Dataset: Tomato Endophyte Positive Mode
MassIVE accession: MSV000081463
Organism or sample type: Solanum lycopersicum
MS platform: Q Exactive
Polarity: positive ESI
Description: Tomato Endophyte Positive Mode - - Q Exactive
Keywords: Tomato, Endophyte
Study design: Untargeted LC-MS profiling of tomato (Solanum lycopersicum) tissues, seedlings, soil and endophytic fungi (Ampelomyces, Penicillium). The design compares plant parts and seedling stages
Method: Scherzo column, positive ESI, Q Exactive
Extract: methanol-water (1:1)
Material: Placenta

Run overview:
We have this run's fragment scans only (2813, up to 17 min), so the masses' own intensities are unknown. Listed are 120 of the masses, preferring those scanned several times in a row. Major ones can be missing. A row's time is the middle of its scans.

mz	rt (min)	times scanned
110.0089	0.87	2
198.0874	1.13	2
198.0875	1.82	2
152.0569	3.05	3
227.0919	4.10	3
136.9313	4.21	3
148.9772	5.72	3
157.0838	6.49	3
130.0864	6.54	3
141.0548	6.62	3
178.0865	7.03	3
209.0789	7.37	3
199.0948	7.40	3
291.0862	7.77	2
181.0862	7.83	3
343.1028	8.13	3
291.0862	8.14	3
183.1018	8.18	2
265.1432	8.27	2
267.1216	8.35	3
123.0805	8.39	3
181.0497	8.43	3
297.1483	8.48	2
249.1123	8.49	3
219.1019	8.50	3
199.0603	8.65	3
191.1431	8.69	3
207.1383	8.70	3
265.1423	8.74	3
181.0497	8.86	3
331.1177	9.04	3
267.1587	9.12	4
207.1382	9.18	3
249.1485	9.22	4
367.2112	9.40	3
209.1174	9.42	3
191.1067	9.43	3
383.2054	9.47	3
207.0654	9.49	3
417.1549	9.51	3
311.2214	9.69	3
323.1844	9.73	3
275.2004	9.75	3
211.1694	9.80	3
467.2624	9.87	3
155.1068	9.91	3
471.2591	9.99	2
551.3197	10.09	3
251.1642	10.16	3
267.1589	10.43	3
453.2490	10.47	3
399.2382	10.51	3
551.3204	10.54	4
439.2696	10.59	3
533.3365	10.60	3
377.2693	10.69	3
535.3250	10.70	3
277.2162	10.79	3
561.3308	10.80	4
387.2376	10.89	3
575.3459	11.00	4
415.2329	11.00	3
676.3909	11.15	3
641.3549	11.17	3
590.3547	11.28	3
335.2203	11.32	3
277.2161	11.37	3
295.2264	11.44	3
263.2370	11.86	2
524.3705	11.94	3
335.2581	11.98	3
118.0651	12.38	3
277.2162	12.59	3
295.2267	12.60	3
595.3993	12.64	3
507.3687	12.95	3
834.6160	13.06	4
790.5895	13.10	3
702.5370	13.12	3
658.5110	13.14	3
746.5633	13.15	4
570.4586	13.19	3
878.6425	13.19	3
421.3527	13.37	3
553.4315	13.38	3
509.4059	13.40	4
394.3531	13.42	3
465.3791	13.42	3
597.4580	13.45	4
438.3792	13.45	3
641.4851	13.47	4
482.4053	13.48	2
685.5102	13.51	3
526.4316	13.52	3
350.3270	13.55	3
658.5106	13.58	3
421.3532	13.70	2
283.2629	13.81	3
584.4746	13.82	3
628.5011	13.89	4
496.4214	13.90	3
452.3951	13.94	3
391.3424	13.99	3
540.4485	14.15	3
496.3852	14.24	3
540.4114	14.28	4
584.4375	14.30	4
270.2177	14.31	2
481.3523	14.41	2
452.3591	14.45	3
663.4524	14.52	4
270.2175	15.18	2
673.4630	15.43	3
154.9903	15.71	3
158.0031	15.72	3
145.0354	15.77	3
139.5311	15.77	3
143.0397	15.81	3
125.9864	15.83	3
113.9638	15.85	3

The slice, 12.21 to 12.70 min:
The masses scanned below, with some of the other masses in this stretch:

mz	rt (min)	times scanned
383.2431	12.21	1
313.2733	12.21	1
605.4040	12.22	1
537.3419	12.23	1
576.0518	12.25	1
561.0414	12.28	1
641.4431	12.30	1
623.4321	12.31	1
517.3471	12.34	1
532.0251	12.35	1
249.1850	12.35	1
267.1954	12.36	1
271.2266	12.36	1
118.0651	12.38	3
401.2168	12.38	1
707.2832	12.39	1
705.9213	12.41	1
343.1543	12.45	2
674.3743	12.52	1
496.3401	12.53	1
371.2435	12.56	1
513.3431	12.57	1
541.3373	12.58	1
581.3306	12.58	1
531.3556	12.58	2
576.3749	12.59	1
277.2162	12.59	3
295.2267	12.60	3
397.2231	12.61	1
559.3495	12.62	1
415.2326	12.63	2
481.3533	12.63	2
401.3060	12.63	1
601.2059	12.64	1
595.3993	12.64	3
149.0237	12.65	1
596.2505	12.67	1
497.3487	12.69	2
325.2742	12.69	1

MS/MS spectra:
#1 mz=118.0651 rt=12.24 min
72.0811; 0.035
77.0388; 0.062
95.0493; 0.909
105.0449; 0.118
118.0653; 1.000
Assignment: Best ion formula, uncertain: C8H8N+.

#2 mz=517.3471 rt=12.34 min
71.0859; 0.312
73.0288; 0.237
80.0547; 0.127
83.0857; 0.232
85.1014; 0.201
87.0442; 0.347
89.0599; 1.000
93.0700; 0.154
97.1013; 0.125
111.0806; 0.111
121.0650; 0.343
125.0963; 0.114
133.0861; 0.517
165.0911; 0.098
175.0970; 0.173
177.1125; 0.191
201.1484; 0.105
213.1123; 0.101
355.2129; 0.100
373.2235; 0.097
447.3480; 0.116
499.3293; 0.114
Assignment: Fragments with one fitting formula: 133.0861 C6H13O3+, 125.0963 C8H13O+, 121.0650 C8H9O+, 111.0806 C7H11O+, 97.1013 C7H13+, 93.0700 C7H9+, 89.0599 C4H9O2+, 87.0442 C4H7O2+, 85.1014 C6H13+, 83.0857 C6H11+, 73.0288 C3H5O2+, 71.0859 C5H11+. Ranked ion formulas (unconfirmed): C26H49N2O8+, score 0.08.

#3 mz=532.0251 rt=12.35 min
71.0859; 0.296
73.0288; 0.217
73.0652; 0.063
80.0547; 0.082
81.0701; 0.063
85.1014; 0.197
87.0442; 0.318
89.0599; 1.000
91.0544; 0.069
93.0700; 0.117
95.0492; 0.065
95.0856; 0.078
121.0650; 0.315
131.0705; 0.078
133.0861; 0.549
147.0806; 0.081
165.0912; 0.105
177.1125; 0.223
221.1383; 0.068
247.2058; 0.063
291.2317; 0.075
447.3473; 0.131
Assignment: Fragments with one fitting formula: 133.0861 C6H13O3+, 131.0705 C6H11O3+, 121.0650 C8H9O+, 95.0856 C7H11+, 95.0492 C6H7O+, 93.0700 C7H9+, 91.0544 C7H7+, 89.0599 C4H9O2+, 87.0442 C4H7O2+, 85.1014 C6H13+, 81.0701 C6H9+, 73.0652 C4H9O+, 73.0288 C3H5O2+, 71.0859 C5H11+.

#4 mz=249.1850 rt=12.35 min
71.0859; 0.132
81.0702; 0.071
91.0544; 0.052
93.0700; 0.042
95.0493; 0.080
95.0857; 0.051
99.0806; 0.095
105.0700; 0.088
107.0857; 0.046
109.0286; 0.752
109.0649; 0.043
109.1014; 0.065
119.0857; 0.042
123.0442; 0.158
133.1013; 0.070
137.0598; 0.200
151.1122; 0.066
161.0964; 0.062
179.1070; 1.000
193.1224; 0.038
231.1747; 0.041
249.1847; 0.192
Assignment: Composition C16H25O2+; not identified further.
Fragment ions:
249.1847 = C16H25O2+ precursor
231.1747 = C16H23O+ (H2O lost)
179.1070 = C11H15O2+ (C5H10 lost)
161.0964 = C11H13O+ (C5H12O lost)
151.1122 = C10H15O+ (C6H10O lost)
137.0598 = C8H9O2+
133.1013 = C10H13+
123.0442 = C7H7O2+
119.0857 = C9H11+
109.1014 = C8H13+
109.0649 = C7H9O+
109.0286 = C6H5O2+
107.0857 = C8H11+
105.0700 = C8H9+
99.0806 = C6H11O+
95.0857 = C7H11+
95.0493 = C6H7O+
93.0700 = C7H9+
91.0544 = C7H7+
81.0702 = C6H9+
71.0859 = C5H11+

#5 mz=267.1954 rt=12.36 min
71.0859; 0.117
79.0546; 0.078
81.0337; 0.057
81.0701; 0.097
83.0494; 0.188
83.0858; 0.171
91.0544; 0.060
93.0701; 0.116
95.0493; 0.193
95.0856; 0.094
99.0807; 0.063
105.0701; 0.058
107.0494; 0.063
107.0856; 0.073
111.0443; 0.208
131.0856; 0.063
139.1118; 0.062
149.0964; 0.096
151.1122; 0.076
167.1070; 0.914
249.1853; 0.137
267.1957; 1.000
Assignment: Composition C16H27O3+; not identified further.
Fragment ions:
267.1957 = C16H27O3+ precursor
249.1853 = C16H25O2+ (H2O lost)
167.1070 = C10H15O2+
151.1122 = C10H15O+
149.0964 = C10H13O+
139.1118 = C9H15O+
131.0856 = C10H11+
111.0443 = C6H7O2+
107.0856 = C8H11+
107.0494 = C7H7O+
105.0701 = C8H9+
99.0807 = C6H11O+
95.0856 = C7H11+
95.0493 = C6H7O+
93.0701 = C7H9+
91.0544 = C7H7+
83.0858 = C6H11+
83.0494 = C5H7O+
81.0701 = C6H9+
81.0337 = C5H5O+
79.0546 = C6H7+
71.0859 = C5H11+

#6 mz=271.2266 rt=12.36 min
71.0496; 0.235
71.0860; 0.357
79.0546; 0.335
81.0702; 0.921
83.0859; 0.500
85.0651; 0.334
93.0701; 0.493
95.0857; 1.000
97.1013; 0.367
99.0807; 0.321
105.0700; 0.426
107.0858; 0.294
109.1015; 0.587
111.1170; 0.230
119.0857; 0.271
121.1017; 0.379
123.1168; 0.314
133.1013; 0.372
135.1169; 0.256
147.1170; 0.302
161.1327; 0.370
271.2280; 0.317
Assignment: Likely formula C16H30O3 ([M+H]+, ion C16H31O3+).
Fragment ions:
271.2280 = C16H31O3+ precursor
147.1170 = C11H15+
135.1169 = C10H15+
133.1013 = C10H13+
123.1168 = C9H15+
121.1017 = C9H13+
119.0857 = C9H11+
111.1170 = C8H15+
109.1015 = C8H13+
107.0858 = C8H11+
105.0700 = C8H9+
99.0807 = C6H11O+
97.1013 = C7H13+
95.0857 = C7H11+
93.0701 = C7H9+
85.0651 = C5H9O+
83.0859 = C6H11+
81.0702 = C6H9+
79.0546 = C6H7+
71.0860 = C5H11+
71.0496 = C4H7O+

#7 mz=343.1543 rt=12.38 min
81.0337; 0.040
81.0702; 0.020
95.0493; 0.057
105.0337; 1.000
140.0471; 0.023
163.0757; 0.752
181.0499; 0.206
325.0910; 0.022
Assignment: Composition C20H23O5+; not identified further. Class: Benzene and substituted derivatives.
Fragment ions:
181.0499 = C9H9O4+
163.0757 = C10H11O2+
105.0337 = C7H5O+
95.0493 = C6H7O+
81.0337 = C5H5O+

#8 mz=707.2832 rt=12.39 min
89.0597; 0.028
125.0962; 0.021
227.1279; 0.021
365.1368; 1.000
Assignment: Best ion formula, uncertain: C40H44NaO10+.
Fragment ions:
365.1368 = C20H22NaO5+

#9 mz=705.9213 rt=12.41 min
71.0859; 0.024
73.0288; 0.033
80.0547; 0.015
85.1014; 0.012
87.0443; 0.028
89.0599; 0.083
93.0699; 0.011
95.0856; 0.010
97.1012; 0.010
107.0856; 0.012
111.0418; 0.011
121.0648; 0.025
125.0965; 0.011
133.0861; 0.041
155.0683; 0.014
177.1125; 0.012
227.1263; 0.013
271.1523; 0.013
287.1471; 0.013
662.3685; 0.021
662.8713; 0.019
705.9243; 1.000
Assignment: Fragments with one fitting formula: 133.0861 C6H13O3+, 125.0965 C8H13O+, 121.0648 C8H9O+, 107.0856 C8H11+, 97.1012 C7H13+, 95.0856 C7H11+, 93.0699 C7H9+, 89.0599 C4H9O2+, 87.0443 C4H7O2+, 85.1014 C6H13+, 73.0288 C3H5O2+, 71.0859 C5H11+.

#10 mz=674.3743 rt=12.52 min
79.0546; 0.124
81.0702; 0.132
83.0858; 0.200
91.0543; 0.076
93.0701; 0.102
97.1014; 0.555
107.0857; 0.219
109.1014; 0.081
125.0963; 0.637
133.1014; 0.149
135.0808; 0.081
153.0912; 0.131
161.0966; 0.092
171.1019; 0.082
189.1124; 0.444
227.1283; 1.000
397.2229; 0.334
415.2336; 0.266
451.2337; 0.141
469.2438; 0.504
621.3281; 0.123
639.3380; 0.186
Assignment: Mass differences fit H2O + NH3 to 639.3380. Ranked ion formulas (unconfirmed): C33H56NO13+, score 0.58. The first would be C33H52O13 as [M+NH4]+. If C33H56NO13+: fragment formulas: 639.3380 C33H51O12+, 621.3281 C33H49O11+, 469.2438 C24H37O9+, 451.2337 C24H35O8+, 415.2336 C21H35O8+, 397.2229 C21H33O7+, 227.1283 C12H19O4+, 189.1124 C9H17O4+, 171.1019 C9H15O3+, 161.0966 C11H13O+, 153.0912 C9H13O2+, 135.0808 C9H11O+, 133.1014 C10H13+, 125.0963 C8H13O+, 109.1014 C8H13+, 107.0857 C8H11+, 97.1014 C7H13+, 93.0701 C7H9+, 91.0543 C7H7+, 83.0858 C6H11+, 81.0702 C6H9+, 79.0546 C6H7+.

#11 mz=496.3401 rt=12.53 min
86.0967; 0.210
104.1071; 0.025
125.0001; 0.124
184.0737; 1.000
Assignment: Fragments are those of a lysophosphatidylcholine. Mass fits LPC 16:0, C24H50NO7P, as [M+H]+. Branching and the place of the chain on the backbone are not determined.
Fragment ions:
184.0737 = C5H15NO4P+
125.0001 = C2H6O4P+
86.0967 = C5H12N+

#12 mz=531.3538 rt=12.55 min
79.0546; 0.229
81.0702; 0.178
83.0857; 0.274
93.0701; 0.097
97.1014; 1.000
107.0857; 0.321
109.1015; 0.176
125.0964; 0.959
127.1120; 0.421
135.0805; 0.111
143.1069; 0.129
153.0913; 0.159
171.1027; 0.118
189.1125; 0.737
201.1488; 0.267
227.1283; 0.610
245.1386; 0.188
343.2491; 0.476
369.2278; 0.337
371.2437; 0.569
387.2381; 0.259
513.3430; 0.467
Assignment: Best ion formula, uncertain: C28H51O9+.
Fragment ions:
513.3430 = C28H49O8+ (H2O lost)
387.2381 = C20H35O7+
371.2437 = C20H35O6+
369.2278 = C20H33O6+
343.2491 = C19H35O5+
245.1386 = C12H21O5+
227.1283 = C12H19O4+
201.1488 = C11H21O3+
189.1125 = C9H17O4+
171.1027 = C9H15O3+
153.0913 = C9H13O2+
143.1069 = C8H15O2+
135.0805 = C9H11O+
127.1120 = C8H15O+
125.0964 = C8H13O+
109.1015 = C8H13+
107.0857 = C8H11+
97.1014 = C7H13+
93.0701 = C7H9+
83.0857 = C6H11+
81.0702 = C6H9+
79.0546 = C6H7+

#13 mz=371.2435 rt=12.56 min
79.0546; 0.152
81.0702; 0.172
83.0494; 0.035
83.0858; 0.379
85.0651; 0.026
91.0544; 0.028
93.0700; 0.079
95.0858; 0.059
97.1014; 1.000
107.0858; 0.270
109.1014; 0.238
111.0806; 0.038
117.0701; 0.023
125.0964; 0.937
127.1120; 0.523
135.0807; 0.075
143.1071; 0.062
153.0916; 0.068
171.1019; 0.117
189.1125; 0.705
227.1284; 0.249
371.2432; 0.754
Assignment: Likely formula C20H34O6 ([M+H]+, ion C20H35O6+).
Fragment ions:
371.2432 = C20H35O6+ precursor
227.1284 = C12H19O4+
189.1125 = C9H17O4+
171.1019 = C9H15O3+
153.0916 = C9H13O2+
143.1071 = C8H15O2+
135.0807 = C9H11O+
127.1120 = C8H15O+
125.0964 = C8H13O+
109.1014 = C8H13+
107.0858 = C8H11+
97.1014 = C7H13+
95.0858 = C7H11+
93.0700 = C7H9+
83.0858 = C6H11+
81.0702 = C6H9+
79.0546 = C6H7+

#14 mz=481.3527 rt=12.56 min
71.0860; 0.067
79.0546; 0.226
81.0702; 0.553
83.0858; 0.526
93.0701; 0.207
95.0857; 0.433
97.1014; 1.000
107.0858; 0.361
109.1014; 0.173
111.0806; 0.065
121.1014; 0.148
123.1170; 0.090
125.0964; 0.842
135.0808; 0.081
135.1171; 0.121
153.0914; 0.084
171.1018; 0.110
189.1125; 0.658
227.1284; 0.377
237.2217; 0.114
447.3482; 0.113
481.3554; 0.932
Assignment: Best ion formula, uncertain: C28H49O6+.
Fragment ions:
481.3554 = C28H49O6+ precursor
237.2217 = C16H29O+
227.1284 = C12H19O4+
189.1125 = C9H17O4+
171.1018 = C9H15O3+
153.0914 = C9H13O2+
135.1171 = C10H15+
135.0808 = C9H11O+
125.0964 = C8H13O+
123.1170 = C9H15+
121.1014 = C9H13+
111.0806 = C7H11O+
109.1014 = C8H13+
107.0858 = C8H11+
97.1014 = C7H13+
95.0857 = C7H11+
93.0701 = C7H9+
83.0858 = C6H11+
81.0702 = C6H9+
79.0546 = C6H7+
71.0860 = C5H11+

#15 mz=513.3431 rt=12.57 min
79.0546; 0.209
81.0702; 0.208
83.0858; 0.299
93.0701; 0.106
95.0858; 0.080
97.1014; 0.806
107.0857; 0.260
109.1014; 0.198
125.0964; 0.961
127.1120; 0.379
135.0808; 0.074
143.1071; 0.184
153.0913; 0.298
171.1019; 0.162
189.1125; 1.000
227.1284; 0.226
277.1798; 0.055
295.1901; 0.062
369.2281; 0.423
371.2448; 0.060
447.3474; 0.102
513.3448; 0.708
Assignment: Best ion formula, uncertain: C28H49O8+. This ion alone may not settle the call.
Fragment ions:
513.3448 = C28H49O8+ precursor
371.2448 = C20H35O6+
369.2281 = C20H33O6+
295.1901 = C17H27O4+
277.1798 = C17H25O3+
227.1284 = C12H19O4+
189.1125 = C9H17O4+
171.1019 = C9H15O3+
153.0913 = C9H13O2+
143.1071 = C8H15O2+
135.0808 = C9H11O+
127.1120 = C8H15O+
125.0964 = C8H13O+
109.1014 = C8H13+
107.0857 = C8H11+
97.1014 = C7H13+
95.0858 = C7H11+
93.0701 = C7H9+
83.0858 = C6H11+
81.0702 = C6H9+
79.0546 = C6H7+

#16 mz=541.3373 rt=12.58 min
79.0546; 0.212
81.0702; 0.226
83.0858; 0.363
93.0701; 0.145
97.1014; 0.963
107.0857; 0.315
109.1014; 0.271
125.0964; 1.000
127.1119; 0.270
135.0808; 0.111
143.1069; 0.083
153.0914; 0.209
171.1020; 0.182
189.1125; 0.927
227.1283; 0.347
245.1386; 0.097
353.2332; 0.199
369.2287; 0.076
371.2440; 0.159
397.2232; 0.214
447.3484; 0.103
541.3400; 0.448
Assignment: Composition C29H49O9+; not identified further. This ion alone may not settle the call.
Fragment ions:
541.3400 = C29H49O9+ precursor
397.2232 = C21H33O7+
371.2440 = C20H35O6+
369.2287 = C20H33O6+
353.2332 = C20H33O5+
245.1386 = C12H21O5+
227.1283 = C12H19O4+
189.1125 = C9H17O4+
171.1020 = C9H15O3+
153.0914 = C9H13O2+
143.1069 = C8H15O2+
135.0808 = C9H11O+
127.1119 = C8H15O+
125.0964 = C8H13O+
109.1014 = C8H13+
107.0857 = C8H11+
97.1014 = C7H13+
93.0701 = C7H9+
83.0858 = C6H11+
81.0702 = C6H9+
79.0546 = C6H7+

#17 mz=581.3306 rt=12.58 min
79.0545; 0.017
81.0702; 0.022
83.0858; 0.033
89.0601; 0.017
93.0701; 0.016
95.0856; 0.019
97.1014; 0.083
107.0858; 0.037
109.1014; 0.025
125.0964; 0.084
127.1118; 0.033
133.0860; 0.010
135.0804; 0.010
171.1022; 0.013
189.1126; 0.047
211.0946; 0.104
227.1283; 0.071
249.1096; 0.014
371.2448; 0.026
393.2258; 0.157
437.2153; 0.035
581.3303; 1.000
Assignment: Best ion formula, uncertain: C29H50NaO10+.
Fragment ions:
581.3303 = C29H50NaO10+ precursor
437.2153 = C21H34NaO8+
393.2258 = C20H34NaO6+
371.2448 = C20H35O6+
249.1096 = C12H18NaO4+
227.1283 = C12H19O4+
211.0946 = C9H16NaO4+
189.1126 = C9H17O4+
171.1022 = C9H15O3+
135.0804 = C9H11O+
133.0860 = C6H13O3+
127.1118 = C8H15O+
125.0964 = C8H13O+
109.1014 = C8H13+
107.0858 = C8H11+
97.1014 = C7H13+
95.0856 = C7H11+
93.0701 = C7H9+
89.0601 = C4H9O2+
83.0858 = C6H11+
81.0702 = C6H9+
79.0545 = C6H7+

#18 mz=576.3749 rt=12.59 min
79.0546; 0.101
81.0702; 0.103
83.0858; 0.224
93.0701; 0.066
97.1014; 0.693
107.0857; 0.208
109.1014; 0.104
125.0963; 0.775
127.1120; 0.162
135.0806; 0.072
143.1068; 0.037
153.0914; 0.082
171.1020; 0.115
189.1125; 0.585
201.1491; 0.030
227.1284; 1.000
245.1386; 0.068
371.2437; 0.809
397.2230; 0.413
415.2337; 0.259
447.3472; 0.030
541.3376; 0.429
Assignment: Best ion formula, uncertain: C29H54NO10+.
Fragment ions:
541.3376 = C29H49O9+ (H2O + NH3 lost)
415.2337 = C21H35O8+
371.2437 = C20H35O6+
245.1386 = C12H21O5+
227.1284 = C12H19O4+
189.1125 = C9H17O4+
171.1020 = C9H15O3+
153.0914 = C9H13O2+
135.0806 = C9H11O+
127.1120 = C8H15O+
125.0963 = C8H13O+
109.1014 = C8H13+
107.0857 = C8H11+
97.1014 = C7H13+
93.0701 = C7H9+
83.0858 = C6H11+
81.0702 = C6H9+
79.0546 = C6H7+

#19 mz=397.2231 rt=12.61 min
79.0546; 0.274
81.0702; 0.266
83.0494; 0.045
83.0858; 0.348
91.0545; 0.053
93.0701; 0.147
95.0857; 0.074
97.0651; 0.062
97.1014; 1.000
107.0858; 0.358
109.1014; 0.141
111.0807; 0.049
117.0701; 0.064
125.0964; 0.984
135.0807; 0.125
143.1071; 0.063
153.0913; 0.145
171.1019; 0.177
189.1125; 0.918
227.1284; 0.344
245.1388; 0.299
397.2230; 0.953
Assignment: Best ion formula, uncertain: C21H33O7+. This ion alone may not settle the call.
Fragment ions:
397.2230 = C21H33O7+ precursor
245.1388 = C12H21O5+
227.1284 = C12H19O4+
189.1125 = C9H17O4+
171.1019 = C9H15O3+
153.0913 = C9H13O2+
143.1071 = C8H15O2+
135.0807 = C9H11O+
125.0964 = C8H13O+
117.0701 = C9H9+
111.0807 = C7H11O+
109.1014 = C8H13+
107.0858 = C8H11+
97.1014 = C7H13+
97.0651 = C6H9O+
95.0857 = C7H11+
93.0701 = C7H9+
91.0545 = C7H7+
83.0858 = C6H11+
83.0494 = C5H7O+
81.0702 = C6H9+
79.0546 = C6H7+

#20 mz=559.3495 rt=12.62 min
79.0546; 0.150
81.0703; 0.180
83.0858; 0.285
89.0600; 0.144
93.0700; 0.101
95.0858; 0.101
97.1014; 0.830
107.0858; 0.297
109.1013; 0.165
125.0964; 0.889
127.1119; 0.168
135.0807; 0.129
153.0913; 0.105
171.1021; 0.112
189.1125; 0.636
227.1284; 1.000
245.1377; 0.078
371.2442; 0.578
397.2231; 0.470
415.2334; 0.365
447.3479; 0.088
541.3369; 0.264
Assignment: Best ion formula, uncertain: C29H51O10+.
Fragment ions:
541.3369 = C29H49O9+ (H2O lost)
447.3479 = C28H47O4+
415.2334 = C21H35O8+
397.2231 = C21H33O7+
371.2442 = C20H35O6+
245.1377 = C12H21O5+
227.1284 = C12H19O4+
189.1125 = C9H17O4+
171.1021 = C9H15O3+
153.0913 = C9H13O2+
135.0807 = C9H11O+
127.1119 = C8H15O+
125.0964 = C8H13O+
109.1013 = C8H13+
107.0858 = C8H11+
97.1014 = C7H13+
95.0858 = C7H11+
93.0700 = C7H9+
89.0600 = C4H9O2+
83.0858 = C6H11+
81.0703 = C6H9+
79.0546 = C6H7+

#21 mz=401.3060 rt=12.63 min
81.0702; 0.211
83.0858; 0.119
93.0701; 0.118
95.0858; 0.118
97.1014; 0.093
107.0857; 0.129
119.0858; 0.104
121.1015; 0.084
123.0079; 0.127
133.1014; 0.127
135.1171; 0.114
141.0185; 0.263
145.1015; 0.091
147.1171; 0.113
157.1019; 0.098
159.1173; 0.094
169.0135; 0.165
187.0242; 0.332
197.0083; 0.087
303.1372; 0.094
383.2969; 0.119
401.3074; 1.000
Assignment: Best ion formula, uncertain: C26H41O3+.
Structure candidates for C26H40O3 [M+H]+, most likely first:
Inecalcitol, CC(CC#CC(C)(C)O)C1CCC2C(=CC=C3CC(O)CC(O)C3)CCCC21C: 17%
not listed: 83%
Fragment ions:
401.3074 = C26H41O3+ precursor
159.1173 = C12H15+
157.1019 = C12H13+
147.1171 = C11H15+
145.1015 = C11H13+
135.1171 = C10H15+
133.1014 = C10H13+
121.1015 = C9H13+
119.0858 = C9H11+
107.0857 = C8H11+
97.1014 = C7H13+
95.0858 = C7H11+
93.0701 = C7H9+
83.0858 = C6H11+
81.0702 = C6H9+

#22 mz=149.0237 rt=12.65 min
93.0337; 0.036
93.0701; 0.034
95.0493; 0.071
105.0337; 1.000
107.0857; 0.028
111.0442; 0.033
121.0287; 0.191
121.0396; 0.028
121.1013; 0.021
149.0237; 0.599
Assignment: Composition C8H5O3+; not identified further.
Fragment ions:
149.0237 = C8H5O3+ precursor
121.0287 = C7H5O2+ (CO lost)
105.0337 = C7H5O+ (CO2 lost)

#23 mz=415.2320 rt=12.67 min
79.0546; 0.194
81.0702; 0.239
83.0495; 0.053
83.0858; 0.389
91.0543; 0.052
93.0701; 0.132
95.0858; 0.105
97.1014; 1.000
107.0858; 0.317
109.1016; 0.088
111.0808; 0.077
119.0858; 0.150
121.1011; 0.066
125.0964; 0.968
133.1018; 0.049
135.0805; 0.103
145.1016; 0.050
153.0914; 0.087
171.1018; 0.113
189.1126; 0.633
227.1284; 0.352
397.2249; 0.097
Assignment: Ranked ion formulas (unconfirmed): C21H35O8+, score 0.75. If C21H35O8+: peaks explained: 227.1284 C12H19O4+, 189.1126 C9H17O4+, 171.1018 C9H15O3+, 153.0914 C9H13O2+, 145.1016 C11H13+, 135.0805 C9H11O+, 133.1018 C10H13+, 125.0964 C8H13O+, 121.1011 C9H13+, 119.0858 C9H11+, 111.0808 C7H11O+, 109.1016 C8H13+, 107.0858 C8H11+, 97.1014 C7H13+, 95.0858 C7H11+, 93.0701 C7H9+, 91.0543 C7H7+, 83.0858 C6H11+, 83.0495 C5H7O+, 81.0702 C6H9+, 79.0546 C6H7+. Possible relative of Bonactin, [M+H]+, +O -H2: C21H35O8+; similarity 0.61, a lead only.

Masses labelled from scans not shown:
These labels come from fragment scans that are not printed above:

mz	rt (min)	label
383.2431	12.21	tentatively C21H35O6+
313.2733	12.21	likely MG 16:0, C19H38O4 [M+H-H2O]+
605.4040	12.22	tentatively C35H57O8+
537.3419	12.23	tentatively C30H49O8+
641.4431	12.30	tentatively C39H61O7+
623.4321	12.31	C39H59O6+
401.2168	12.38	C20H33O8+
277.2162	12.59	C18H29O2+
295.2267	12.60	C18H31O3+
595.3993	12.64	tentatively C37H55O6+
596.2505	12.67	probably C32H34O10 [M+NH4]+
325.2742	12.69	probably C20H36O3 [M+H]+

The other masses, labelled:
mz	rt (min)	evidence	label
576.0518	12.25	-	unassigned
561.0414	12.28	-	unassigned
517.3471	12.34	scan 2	unassigned
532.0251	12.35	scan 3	unassigned
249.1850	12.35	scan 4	C16H25O2+
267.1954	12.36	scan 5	C16H27O3+
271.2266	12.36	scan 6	probably C16H30O3 [M+H]+
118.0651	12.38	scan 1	tentatively C8H8N+
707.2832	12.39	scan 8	tentatively C40H44NaO10+
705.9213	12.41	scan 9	unassigned
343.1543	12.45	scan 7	C20H23O5+
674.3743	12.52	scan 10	unassigned
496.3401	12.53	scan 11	LPC 16:0, C24H50NO7P [M+H]+
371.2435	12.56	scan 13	probably C20H34O6 [M+H]+
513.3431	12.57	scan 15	tentatively C28H49O8+
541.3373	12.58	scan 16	probably C29H49O9+
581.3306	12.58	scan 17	tentatively C29H50NaO10+
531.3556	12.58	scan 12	tentatively C28H51O9+
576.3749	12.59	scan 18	tentatively C29H54NO10+
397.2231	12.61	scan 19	tentatively C21H33O7+
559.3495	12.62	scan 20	tentatively C29H51O10+
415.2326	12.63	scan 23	unassigned
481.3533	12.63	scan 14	tentatively C28H49O6+
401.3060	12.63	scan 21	tentatively C26H41O3+
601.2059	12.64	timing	probably [M+Na]+ of the molecule that gives 596.2505 (C32H34O10)
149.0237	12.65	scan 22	C8H5O3+
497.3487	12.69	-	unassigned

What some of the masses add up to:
- At 12.67 min, 2 masses probably come from one molecule, C32H34O10: 596.2505 [M+NH4]+ and 601.2059 [M+Na]+.